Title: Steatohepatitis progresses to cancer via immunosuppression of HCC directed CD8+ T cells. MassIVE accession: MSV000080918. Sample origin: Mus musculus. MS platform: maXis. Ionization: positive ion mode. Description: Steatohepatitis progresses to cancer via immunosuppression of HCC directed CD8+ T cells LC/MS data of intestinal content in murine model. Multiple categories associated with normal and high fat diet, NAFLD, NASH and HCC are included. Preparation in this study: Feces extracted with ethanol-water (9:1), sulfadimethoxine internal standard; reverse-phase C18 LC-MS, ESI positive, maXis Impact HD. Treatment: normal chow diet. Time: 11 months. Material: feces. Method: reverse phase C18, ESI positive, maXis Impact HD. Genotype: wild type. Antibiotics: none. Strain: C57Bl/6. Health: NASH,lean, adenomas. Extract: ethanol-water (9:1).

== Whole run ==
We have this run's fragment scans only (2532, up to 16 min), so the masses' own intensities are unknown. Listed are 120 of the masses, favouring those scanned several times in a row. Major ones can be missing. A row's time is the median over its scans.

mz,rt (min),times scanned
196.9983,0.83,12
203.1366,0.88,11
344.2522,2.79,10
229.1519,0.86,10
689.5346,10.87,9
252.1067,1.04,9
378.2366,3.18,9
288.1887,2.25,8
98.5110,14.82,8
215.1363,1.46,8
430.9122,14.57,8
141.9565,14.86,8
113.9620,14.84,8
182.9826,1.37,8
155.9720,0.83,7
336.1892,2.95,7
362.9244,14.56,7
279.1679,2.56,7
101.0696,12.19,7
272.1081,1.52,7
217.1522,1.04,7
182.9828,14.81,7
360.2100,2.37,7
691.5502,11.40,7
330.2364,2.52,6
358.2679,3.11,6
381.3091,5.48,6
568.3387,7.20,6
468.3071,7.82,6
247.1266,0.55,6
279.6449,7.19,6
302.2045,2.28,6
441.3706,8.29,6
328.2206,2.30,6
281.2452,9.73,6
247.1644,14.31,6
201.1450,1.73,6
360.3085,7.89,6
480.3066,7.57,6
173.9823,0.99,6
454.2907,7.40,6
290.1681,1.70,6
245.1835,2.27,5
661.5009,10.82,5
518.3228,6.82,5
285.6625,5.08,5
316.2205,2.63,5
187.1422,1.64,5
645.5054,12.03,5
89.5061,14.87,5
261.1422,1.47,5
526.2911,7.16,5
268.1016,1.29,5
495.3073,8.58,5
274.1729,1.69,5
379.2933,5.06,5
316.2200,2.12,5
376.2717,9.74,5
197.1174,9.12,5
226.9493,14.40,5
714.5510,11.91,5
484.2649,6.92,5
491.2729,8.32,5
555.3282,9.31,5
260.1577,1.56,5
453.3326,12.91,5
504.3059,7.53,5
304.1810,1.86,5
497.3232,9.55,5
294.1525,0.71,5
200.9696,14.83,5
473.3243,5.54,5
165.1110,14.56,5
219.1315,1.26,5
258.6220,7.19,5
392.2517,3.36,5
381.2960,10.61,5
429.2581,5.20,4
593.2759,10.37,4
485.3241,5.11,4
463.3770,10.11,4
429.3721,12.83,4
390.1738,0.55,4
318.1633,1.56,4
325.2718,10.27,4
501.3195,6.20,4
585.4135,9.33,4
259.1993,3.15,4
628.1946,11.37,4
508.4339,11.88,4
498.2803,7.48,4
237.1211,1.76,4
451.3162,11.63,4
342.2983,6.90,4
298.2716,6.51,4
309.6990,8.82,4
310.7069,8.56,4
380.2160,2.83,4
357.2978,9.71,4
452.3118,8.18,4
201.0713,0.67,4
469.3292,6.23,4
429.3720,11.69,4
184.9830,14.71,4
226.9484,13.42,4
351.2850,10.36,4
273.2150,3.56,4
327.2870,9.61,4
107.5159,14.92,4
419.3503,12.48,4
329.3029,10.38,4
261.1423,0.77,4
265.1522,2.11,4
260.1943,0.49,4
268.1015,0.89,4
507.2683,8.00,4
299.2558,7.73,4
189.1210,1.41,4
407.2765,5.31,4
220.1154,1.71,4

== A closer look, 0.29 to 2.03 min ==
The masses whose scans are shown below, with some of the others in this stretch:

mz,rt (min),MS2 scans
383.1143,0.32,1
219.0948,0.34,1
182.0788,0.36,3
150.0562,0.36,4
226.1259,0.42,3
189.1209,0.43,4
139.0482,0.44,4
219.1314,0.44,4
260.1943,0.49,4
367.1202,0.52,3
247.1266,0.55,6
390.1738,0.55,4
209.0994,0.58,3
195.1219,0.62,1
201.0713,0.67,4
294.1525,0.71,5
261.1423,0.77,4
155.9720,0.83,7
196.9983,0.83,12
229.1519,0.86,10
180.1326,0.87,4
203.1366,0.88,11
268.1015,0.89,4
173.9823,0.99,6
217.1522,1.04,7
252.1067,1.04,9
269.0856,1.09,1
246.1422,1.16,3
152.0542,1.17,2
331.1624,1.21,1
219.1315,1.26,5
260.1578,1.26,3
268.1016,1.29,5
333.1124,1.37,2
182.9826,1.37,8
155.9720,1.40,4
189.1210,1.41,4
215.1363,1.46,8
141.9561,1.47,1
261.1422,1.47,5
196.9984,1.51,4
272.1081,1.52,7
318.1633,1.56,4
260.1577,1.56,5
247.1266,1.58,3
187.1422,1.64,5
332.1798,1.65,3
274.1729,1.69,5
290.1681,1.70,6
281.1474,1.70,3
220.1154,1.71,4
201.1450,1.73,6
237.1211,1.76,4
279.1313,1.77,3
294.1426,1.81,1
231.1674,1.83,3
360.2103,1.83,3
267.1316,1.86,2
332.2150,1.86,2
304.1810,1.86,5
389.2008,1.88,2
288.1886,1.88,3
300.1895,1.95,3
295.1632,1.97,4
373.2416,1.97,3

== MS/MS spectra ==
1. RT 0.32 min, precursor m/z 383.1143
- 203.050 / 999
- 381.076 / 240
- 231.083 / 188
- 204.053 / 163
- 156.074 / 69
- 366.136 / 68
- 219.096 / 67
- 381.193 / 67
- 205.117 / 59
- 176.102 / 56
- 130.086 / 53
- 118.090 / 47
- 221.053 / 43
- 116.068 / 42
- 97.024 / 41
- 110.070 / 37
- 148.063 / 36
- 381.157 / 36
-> The ion is C12H24NaO12+. Confidence 0.95.
Peak assignments: 97.024 = C3H6NaO2+ | 203.050 = C6H12NaO6+

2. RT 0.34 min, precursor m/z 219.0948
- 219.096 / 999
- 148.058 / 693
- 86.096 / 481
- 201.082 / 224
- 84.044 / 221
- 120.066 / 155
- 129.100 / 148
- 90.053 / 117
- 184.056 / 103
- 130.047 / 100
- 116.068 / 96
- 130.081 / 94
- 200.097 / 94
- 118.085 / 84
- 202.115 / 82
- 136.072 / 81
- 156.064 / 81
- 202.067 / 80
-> Precursor loses NH3 to 202.067, C5H7NO3 to 90.053. By mass alone: 118.085 C5H12NO2+, 84.044 C4H6NO+. Commonly read as 84.044 (glutamate or glutamine fragment), though other structures fit.

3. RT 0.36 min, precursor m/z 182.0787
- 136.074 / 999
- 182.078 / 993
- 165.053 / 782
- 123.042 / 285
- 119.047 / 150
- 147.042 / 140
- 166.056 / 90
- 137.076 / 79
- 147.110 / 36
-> [M+H]+ of C9H11NO3: Tyrosine, NC(Cc1ccc(O)cc1)C(=O)O. Confidence 0.94. Likely class: Carboxylic acids and derivatives.
Ranked candidates for C9H11NO3 [M+H]+: Tyrosine, NC(Cc1ccc(O)cc1)C(=O)O: 94% | other: 6%
Peak assignments: 119.047 = C8H7O+ | 123.042 = C7H7O2+ | 136.074 = C8H10NO+ tyrosine immonium | 165.053 = C9H9O3+ | 182.078 = C9H12NO3+ precursor

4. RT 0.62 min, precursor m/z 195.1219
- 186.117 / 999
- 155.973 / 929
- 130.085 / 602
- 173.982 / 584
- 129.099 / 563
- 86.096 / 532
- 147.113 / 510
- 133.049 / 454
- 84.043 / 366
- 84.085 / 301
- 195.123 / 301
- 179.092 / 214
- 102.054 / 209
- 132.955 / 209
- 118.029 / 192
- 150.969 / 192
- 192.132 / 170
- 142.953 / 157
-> By mass alone: 86.096 C5H12N+. Commonly read as 86.096 (leucine or isoleucine immonium), though other structures fit.

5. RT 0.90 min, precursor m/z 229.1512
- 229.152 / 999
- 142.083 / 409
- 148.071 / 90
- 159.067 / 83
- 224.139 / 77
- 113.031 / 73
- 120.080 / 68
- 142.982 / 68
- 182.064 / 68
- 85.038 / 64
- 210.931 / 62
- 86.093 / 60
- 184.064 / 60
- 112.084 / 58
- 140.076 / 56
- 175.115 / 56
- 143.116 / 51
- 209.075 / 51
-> Unassigned.

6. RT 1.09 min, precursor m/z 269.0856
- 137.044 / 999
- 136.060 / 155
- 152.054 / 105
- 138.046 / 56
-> [M+H]+ of C10H12N4O5: Inosine, O=c1nc[nH]c2c1ncn2C1OC(CO)C(O)C1O. Confidence 0.91. Likely class: Purine nucleosides.
Ranked candidates for C10H12N4O5 [M+H]+: Inosine, O=c1nc[nH]c2c1ncn2C1OC(CO)C(O)C1O: 91% | other: 9%
Peak assignments: 136.060 = C4H10NO4+ | 137.044 = C5H5N4O+ (*n1cnc2c(=O)nc[nH]c21) | 152.054 = C4H10NO5+

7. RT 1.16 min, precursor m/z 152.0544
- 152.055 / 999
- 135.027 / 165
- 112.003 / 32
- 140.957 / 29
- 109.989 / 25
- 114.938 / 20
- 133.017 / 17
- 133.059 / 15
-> The ion is C4H10NO5+. Confidence 0.94.
Ranked candidates for C4H6O5 [M+NH4]+: Dimethyl dicarbonate, COC(=O)OC(=O)OC: 12% | other: 88%
Peak assignments: 135.027 = C4H7O5+ | 152.055 = C4H10NO5+ precursor

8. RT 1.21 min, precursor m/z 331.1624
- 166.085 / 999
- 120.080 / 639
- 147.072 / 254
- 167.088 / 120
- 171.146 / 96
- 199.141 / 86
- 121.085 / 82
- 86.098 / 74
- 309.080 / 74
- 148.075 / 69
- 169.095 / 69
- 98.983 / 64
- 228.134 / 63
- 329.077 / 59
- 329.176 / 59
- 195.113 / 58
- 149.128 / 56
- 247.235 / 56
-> The ion is C18H23N2O4+. Confidence 0.97.
Peak assignments: 120.080 = C8H10N+ | 166.085 = C9H12NO2+ | 169.095 = C8H13N2O2+ | 199.141 = C10H19N2O2+

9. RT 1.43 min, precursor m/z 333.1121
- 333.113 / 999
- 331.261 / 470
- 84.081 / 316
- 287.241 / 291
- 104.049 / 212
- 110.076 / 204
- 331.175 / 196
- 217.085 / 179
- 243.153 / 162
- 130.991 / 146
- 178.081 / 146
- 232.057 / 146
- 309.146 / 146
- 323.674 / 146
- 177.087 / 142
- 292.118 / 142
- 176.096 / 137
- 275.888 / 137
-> By mass alone: 104.049 C7H6N+, 84.081 C5H10N+. Commonly read as 84.081 (lysine or pipecolate immonium), though other structures fit.

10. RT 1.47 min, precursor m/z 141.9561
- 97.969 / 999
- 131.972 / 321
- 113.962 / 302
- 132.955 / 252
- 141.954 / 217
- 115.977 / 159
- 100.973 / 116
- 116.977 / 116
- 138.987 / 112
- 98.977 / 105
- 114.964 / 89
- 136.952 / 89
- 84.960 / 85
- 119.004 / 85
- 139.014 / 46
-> Reads as inorganic or metal-containing ion. Confidence 0.80.

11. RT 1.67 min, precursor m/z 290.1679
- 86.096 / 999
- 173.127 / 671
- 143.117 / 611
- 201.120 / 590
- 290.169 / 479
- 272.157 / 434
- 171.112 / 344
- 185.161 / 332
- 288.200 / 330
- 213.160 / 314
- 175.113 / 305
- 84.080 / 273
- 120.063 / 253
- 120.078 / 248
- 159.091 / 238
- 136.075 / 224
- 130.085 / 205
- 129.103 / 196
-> Ion C12H24N3O5+, likely [M+H]+ of C12H23N3O5; structure open. Confidence 0.95.
Peak assignments: 84.080 = C5H10N+ | 86.096 = C5H12N+ | 120.063 = C4H10NO3+ | 130.085 = C6H12NO2+ | 136.075 = C8H10NO+ | 143.117 = C7H15N2O+ | 159.091 = C10H11N2+ | 171.112 = C8H15N2O2+ | 173.127 = C8H17N2O2+ | 201.120 = C9H17N2O3+ | 272.157 = C12H22N3O4+ | 290.169 = C12H24N3O5+ precursor

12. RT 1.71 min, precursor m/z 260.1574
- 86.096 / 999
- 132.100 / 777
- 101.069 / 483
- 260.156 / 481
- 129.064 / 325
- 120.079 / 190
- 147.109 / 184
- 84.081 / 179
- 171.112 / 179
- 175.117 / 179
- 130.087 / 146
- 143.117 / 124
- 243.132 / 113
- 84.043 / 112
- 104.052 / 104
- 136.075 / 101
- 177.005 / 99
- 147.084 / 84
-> Ion C11H22N3O4+, likely [M+H]+ of C11H21N3O4; structure open. Confidence 0.92. Likely class: Carboxylic acids and derivatives.
Peak assignments: 84.043 = C4H6NO+ | 84.081 = C5H10N+ | 86.096 = C5H12N+ | 101.069 = C4H9N2O+ | 120.079 = C8H10N+ | 129.064 = C5H9N2O2+ | 132.100 = C6H14NO2+ | 136.075 = C8H10NO+ | 143.117 = C7H15N2O+ | 171.112 = C8H15N2O2+ | 243.132 = C11H19N2O4+ | 260.156 = C11H22N3O4+ precursor

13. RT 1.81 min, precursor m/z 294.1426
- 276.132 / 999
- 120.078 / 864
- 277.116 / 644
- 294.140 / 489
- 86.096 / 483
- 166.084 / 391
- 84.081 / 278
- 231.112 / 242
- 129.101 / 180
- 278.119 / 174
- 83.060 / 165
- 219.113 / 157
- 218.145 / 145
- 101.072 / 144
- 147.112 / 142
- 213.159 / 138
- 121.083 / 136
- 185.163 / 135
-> Tentatively Gln-Phe, NC(=O)CCC(N)C(=O)NC(Cc1ccccc1)C(=O)O or a related isomer (C14H19N3O4, [M+H]+). Confidence 0.65. Likely class: Carboxylic acids and derivatives.
Peak assignments: 83.060 = C4H7N2+ | 84.081 = C5H10N+ | 86.096 = C5H12N+ | 129.101 = C6H13N2O+ | 147.112 = C6H15N2O2+ | 166.084 = C9H12NO2+ | 231.112 = C13H15N2O2+ | 276.132 = C14H18N3O3+ | 277.116 = C14H17N2O4+ | 294.140 = C14H20N3O4+ precursor

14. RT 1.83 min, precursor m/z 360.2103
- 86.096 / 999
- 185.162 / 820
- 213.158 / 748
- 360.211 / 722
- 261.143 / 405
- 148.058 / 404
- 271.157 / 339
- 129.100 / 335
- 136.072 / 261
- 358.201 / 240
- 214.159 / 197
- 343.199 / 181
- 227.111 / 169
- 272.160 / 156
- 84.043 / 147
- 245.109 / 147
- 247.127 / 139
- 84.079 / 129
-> Ion formula probably C16H30N3O6+. Confidence 0.59.
Ranked candidates for C16H29N3O6 [M+H]+: Val-Leu-Glu, CC(C)CC(NC(=O)C(N)C(C)C)C(=O)NC(CCC(=O)O)C(=O)O: 15% | Leu-Val-Glu, CC(C)CC(N)C(=O)NC(C(=O)NC(CCC(=O)O)C(=O)O)C(C)C: 12% | Ile-Val-Glu, CCC(C)C(N)C(=O)NC(C(=O)NC(CCC(=O)O)C(=O)O)C(C)C: 6% | Val-Ile-Glu, CCC(C)C(NC(=O)C(N)C(C)C)C(=O)NC(CCC(=O)O)C(=O)O: 4% | other: 63%
Peak assignments: 84.043 = C4H6NO+ | 84.079 = C5H10N+ | 86.096 = C5H12N+ | 129.100 = C6H13N2O+ | 148.058 = C5H10NO4+ | 185.162 = C10H21N2O+ | 213.158 = C11H21N2O2+ | 247.127 = C10H19N2O5+ | 261.143 = C11H21N2O5+ | 360.211 = C16H30N3O6+ precursor

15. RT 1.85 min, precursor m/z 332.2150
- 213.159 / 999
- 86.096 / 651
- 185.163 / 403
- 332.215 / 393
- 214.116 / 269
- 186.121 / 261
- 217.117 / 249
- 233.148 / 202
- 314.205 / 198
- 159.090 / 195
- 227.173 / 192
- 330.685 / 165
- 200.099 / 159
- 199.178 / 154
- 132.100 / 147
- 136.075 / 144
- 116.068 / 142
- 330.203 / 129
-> Ion formula probably C15H30N3O5+. Confidence 0.69.
Ranked candidates for C15H29N3O5 [M+H]+: Ile-Val-Thr, CCC(C)C(N)C(=O)NC(C(=O)NC(C(=O)O)C(C)O)C(C)C: 10% | Leu-Val-Thr, CC(C)CC(N)C(=O)NC(C(=O)NC(C(=O)O)C(C)O)C(C)C: 4% | other: 86%
Peak assignments: 86.096 = C5H12N+ | 132.100 = C6H14NO2+ | 136.075 = C8H10NO+ | 159.090 = C10H11N2+ | 185.163 = C10H21N2O+ | 186.121 = C8H16N3O2+ | 199.178 = C11H23N2O+ | 213.159 = C11H21N2O2+ | 214.116 = C9H16N3O3+ | 217.117 = C9H17N2O4+ | 227.173 = C12H23N2O2+ | 233.148 = C10H21N2O4+ | 314.205 = C15H28N3O4+ | 332.215 = C15H30N3O5+ precursor

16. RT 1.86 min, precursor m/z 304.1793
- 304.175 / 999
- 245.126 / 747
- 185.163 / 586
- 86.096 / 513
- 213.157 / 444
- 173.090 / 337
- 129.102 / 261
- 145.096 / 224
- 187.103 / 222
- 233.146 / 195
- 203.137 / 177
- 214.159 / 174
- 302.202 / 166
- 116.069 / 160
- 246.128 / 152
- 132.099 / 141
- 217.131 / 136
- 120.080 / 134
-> By mass alone: 129.102 C6H13N2O+, 120.080 C8H10N+, 116.069 C5H10NO2+, 86.096 C5H12N+. Commonly read as 120.080 (phenylalanine immonium), 86.096 (leucine or isoleucine immonium), though other structures fit.

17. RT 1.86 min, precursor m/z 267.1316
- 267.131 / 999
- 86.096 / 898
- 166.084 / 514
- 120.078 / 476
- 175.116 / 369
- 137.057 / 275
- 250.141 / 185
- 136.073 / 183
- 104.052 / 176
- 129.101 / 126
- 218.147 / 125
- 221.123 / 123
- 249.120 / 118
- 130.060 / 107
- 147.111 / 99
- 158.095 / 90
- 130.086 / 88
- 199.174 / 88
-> Ion formula probably C13H19N2O4+. Confidence 0.58.
Peak assignments: 86.096 = C5H12N+ | 129.101 = C6H13N2O+ | 130.086 = C6H12NO2+ | 147.111 = C6H15N2O2+ | 158.095 = C11H12N+ | 166.084 = C9H12NO2+ | 249.120 = C13H17N2O3+ | 267.131 = C13H19N2O4+ precursor

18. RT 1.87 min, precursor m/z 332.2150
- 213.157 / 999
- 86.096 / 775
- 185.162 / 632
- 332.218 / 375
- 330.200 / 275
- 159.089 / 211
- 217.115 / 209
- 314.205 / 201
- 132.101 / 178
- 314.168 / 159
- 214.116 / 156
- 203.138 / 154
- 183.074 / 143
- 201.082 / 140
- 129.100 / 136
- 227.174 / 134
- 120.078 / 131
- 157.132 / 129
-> Ion C15H30N3O5+, likely [M+H]+ of C15H29N3O5; structure open. Confidence 0.92.
Peak assignments: 86.096 = C5H12N+ | 132.101 = C6H14NO2+ | 157.132 = C8H17N2O+ | 185.162 = C10H21N2O+ | 203.138 = C9H19N2O3+ | 213.157 = C11H21N2O2+ | 214.116 = C9H16N3O3+ | 217.115 = C9H17N2O4+ | 227.174 = C12H23N2O2+ | 314.205 = C15H28N3O4+ | 332.218 = C15H30N3O5+ precursor

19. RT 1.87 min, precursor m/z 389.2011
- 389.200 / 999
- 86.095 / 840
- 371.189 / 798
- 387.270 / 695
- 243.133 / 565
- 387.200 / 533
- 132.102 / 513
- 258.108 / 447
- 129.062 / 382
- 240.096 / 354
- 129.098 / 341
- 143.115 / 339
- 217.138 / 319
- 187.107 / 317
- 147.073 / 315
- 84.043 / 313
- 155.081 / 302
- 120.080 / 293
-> Ion formula probably C16H29N4O7+. Confidence 0.57.
Ranked candidates for C16H28N4O7 [M+H]+: Glu-Gln-Ile, CCC(C)C(NC(=O)C(CCC(N)=O)NC(=O)C(N)CCC(=O)O)C(=O)O: 7% | Glu-Gln-Leu, CC(C)CC(NC(=O)C(CCC(N)=O)NC(=O)C(N)CCC(=O)O)C(=O)O: 6% | Gln-Glu-Ile, CCC(C)C(NC(=O)C(CCC(=O)O)NC(=O)C(N)CCC(N)=O)C(=O)O: 5% | Leu-Glu-Gln, CC(C)CC(N)C(=O)NC(CCC(=O)O)C(=O)NC(CCC(N)=O)C(=O)O: 3% | other: 79%
Peak assignments: 84.043 = C4H6NO+ | 86.095 = C5H12N+ | 120.080 = C8H10N+ | 132.102 = C6H14NO2+ | 155.081 = C7H11N2O2+ | 187.107 = C8H15N2O3+ | 240.096 = C10H14N3O4+ | 243.133 = C11H19N2O4+ | 371.189 = C16H27N4O6+ | 389.200 = C16H29N4O7+ precursor

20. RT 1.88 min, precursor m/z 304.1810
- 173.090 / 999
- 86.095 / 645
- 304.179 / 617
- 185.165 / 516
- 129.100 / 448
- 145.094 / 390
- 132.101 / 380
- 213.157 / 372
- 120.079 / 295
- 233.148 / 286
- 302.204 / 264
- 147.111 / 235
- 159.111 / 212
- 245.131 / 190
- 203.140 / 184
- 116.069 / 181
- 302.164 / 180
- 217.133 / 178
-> By mass alone: 147.111 C6H15N2O2+, 86.095 C5H12N+. Commonly read as 86.095 (leucine or isoleucine immonium), though other structures fit.

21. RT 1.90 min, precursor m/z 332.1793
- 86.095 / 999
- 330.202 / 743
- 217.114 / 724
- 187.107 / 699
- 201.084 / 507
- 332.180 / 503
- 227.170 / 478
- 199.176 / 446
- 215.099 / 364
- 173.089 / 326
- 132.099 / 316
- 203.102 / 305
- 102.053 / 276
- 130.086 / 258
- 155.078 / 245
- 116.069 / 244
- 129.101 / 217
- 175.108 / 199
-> Ion C14H26N3O6+, likely [M+H]+ of C14H25N3O6; structure open. Confidence 0.94.
Ranked candidates for C14H25N3O6 [M+H]+: Glu-Ala-Leu, CC(C)CC(NC(=O)C(C)NC(=O)C(N)CCC(=O)O)C(=O)O: 7% | Glu-Ala-Ile, CCC(C)C(NC(=O)C(C)NC(=O)C(N)CCC(=O)O)C(=O)O: 4% | other: 89%
Peak assignments: 86.095 = C5H12N+ | 102.053 = C4H8NO2+ | 116.069 = C5H10NO2+ | 129.101 = C6H13N2O+ | 130.086 = C6H12NO2+ | 175.108 = C10H13N3+• | 187.107 = C8H15N2O3+ | 201.084 = C8H13N2O4+ | 203.102 = C8H15N2O4+ | 215.099 = C9H15N2O4+ | 332.180 = C14H26N3O6+ precursor

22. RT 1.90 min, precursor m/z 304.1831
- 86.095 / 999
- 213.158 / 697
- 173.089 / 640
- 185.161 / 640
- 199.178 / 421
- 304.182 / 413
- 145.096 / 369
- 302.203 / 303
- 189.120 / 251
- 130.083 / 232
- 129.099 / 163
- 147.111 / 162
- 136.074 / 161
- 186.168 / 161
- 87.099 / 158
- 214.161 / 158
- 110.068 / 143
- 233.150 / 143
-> Ion formula probably C13H26N3O5+. A better scan would help confirm this.

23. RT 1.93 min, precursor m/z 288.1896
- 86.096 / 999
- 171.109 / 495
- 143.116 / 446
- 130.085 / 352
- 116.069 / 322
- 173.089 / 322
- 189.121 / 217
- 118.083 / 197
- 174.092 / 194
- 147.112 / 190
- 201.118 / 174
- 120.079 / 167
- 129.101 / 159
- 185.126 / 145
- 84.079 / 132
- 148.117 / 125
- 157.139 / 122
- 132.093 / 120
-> By mass alone: 116.069 C5H10NO2+, 86.096 C5H12N+. Commonly read as 86.096 (leucine or isoleucine immonium), though other structures fit.

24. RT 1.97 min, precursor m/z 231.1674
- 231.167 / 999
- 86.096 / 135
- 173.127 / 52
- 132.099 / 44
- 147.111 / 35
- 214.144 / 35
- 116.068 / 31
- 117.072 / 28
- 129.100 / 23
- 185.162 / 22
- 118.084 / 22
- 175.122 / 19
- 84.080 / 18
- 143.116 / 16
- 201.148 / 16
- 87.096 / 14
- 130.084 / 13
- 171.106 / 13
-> Ion C11H23N2O3+, likely [M+H]+ of C11H22N2O3; structure open. Confidence 0.89. Likely class: Carboxylic acids and derivatives.
Ranked candidates for C11H22N2O3 [M+H]+: 2-(5-aminopentanoylamino)-4-methylpentanoic acid, CC(C)CC(NC(=O)CCCCN)C(=O)O: 20% | other: 80%
Peak assignments: 84.080 = C5H10N+ | 86.096 = C5H12N+ | 143.116 = C7H15N2O+ | 147.111 = C6H15N2O2+ | 173.127 = C8H17N2O2+ | 185.162 = C10H21N2O+ | 231.167 = C11H23N2O3+ precursor

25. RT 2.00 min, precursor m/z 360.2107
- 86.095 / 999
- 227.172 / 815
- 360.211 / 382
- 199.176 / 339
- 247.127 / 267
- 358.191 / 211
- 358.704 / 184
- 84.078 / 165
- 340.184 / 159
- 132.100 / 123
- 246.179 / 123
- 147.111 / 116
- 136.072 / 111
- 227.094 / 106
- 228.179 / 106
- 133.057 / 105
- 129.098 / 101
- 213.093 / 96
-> Ion C16H30N3O6+, likely [M+H]+ of C16H29N3O6; structure open. A better scan would help confirm this. Confidence 0.91.
Peak assignments: 86.095 = C5H12N+ | 132.100 = C6H14NO2+ | 147.111 = C6H15N2O2+ | 227.172 = C12H23N2O2+ | 246.179 = C11H24N3O3+ | 247.127 = C10H19N2O5+ | 360.211 = C16H30N3O6+ precursor

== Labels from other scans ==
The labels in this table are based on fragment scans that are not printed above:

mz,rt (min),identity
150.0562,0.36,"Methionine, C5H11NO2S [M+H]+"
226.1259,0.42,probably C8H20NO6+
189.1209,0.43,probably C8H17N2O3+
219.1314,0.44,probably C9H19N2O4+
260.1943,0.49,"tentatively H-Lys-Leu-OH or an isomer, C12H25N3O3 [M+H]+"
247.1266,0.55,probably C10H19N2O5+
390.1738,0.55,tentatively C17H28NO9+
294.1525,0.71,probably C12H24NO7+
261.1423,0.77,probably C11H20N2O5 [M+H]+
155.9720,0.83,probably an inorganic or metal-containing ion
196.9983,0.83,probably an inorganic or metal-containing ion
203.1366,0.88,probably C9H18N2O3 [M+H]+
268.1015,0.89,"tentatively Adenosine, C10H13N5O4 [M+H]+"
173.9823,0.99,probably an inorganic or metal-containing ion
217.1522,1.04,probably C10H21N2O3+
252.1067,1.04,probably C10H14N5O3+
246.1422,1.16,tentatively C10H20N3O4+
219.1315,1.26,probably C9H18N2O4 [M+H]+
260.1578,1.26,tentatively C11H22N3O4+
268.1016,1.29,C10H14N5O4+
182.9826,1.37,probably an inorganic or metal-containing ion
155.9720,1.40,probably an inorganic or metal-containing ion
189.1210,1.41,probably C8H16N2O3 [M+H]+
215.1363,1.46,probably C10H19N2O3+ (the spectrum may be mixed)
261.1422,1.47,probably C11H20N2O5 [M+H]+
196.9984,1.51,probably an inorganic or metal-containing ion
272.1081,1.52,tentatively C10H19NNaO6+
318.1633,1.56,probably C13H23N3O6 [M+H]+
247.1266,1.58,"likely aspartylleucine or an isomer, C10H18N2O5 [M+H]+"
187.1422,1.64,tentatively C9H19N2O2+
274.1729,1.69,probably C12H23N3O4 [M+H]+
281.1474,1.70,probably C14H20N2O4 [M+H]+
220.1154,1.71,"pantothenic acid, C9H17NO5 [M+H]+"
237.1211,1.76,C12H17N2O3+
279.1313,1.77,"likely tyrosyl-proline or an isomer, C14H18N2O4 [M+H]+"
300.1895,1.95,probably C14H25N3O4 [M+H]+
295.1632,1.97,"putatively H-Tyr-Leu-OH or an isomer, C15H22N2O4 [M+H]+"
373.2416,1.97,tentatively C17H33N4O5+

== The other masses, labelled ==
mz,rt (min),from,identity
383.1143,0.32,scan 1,C12H24NaO12+
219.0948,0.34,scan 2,unassigned
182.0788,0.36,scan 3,"Tyrosine, C9H11NO3 [M+H]+"
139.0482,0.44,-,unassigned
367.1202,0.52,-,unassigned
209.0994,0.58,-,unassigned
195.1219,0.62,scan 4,unassigned
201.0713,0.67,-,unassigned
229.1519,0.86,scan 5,unassigned
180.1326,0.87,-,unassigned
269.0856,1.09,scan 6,"Inosine, C10H12N4O5 [M+H]+"
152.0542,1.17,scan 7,C4H10NO5+
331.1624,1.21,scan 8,C18H23N2O4+
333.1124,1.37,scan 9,unassigned
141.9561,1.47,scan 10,probably an inorganic or metal-containing ion
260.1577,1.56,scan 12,probably C11H21N3O4 [M+H]+
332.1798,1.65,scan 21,probably C14H25N3O6 [M+H]+
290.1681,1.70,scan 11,probably C12H23N3O5 [M+H]+
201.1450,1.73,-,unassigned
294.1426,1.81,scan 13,"tentatively Gln-Phe or an isomer, C14H19N3O4 [M+H]+"
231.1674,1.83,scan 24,probably C11H22N2O3 [M+H]+
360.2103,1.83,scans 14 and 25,probably C16H29N3O6 [M+H]+
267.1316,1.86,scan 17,tentatively C13H19N2O4+
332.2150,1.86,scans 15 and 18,probably C15H29N3O5 [M+H]+
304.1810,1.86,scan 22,tentatively C13H26N3O5+
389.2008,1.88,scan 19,tentatively C16H29N4O7+
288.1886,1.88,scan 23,unassigned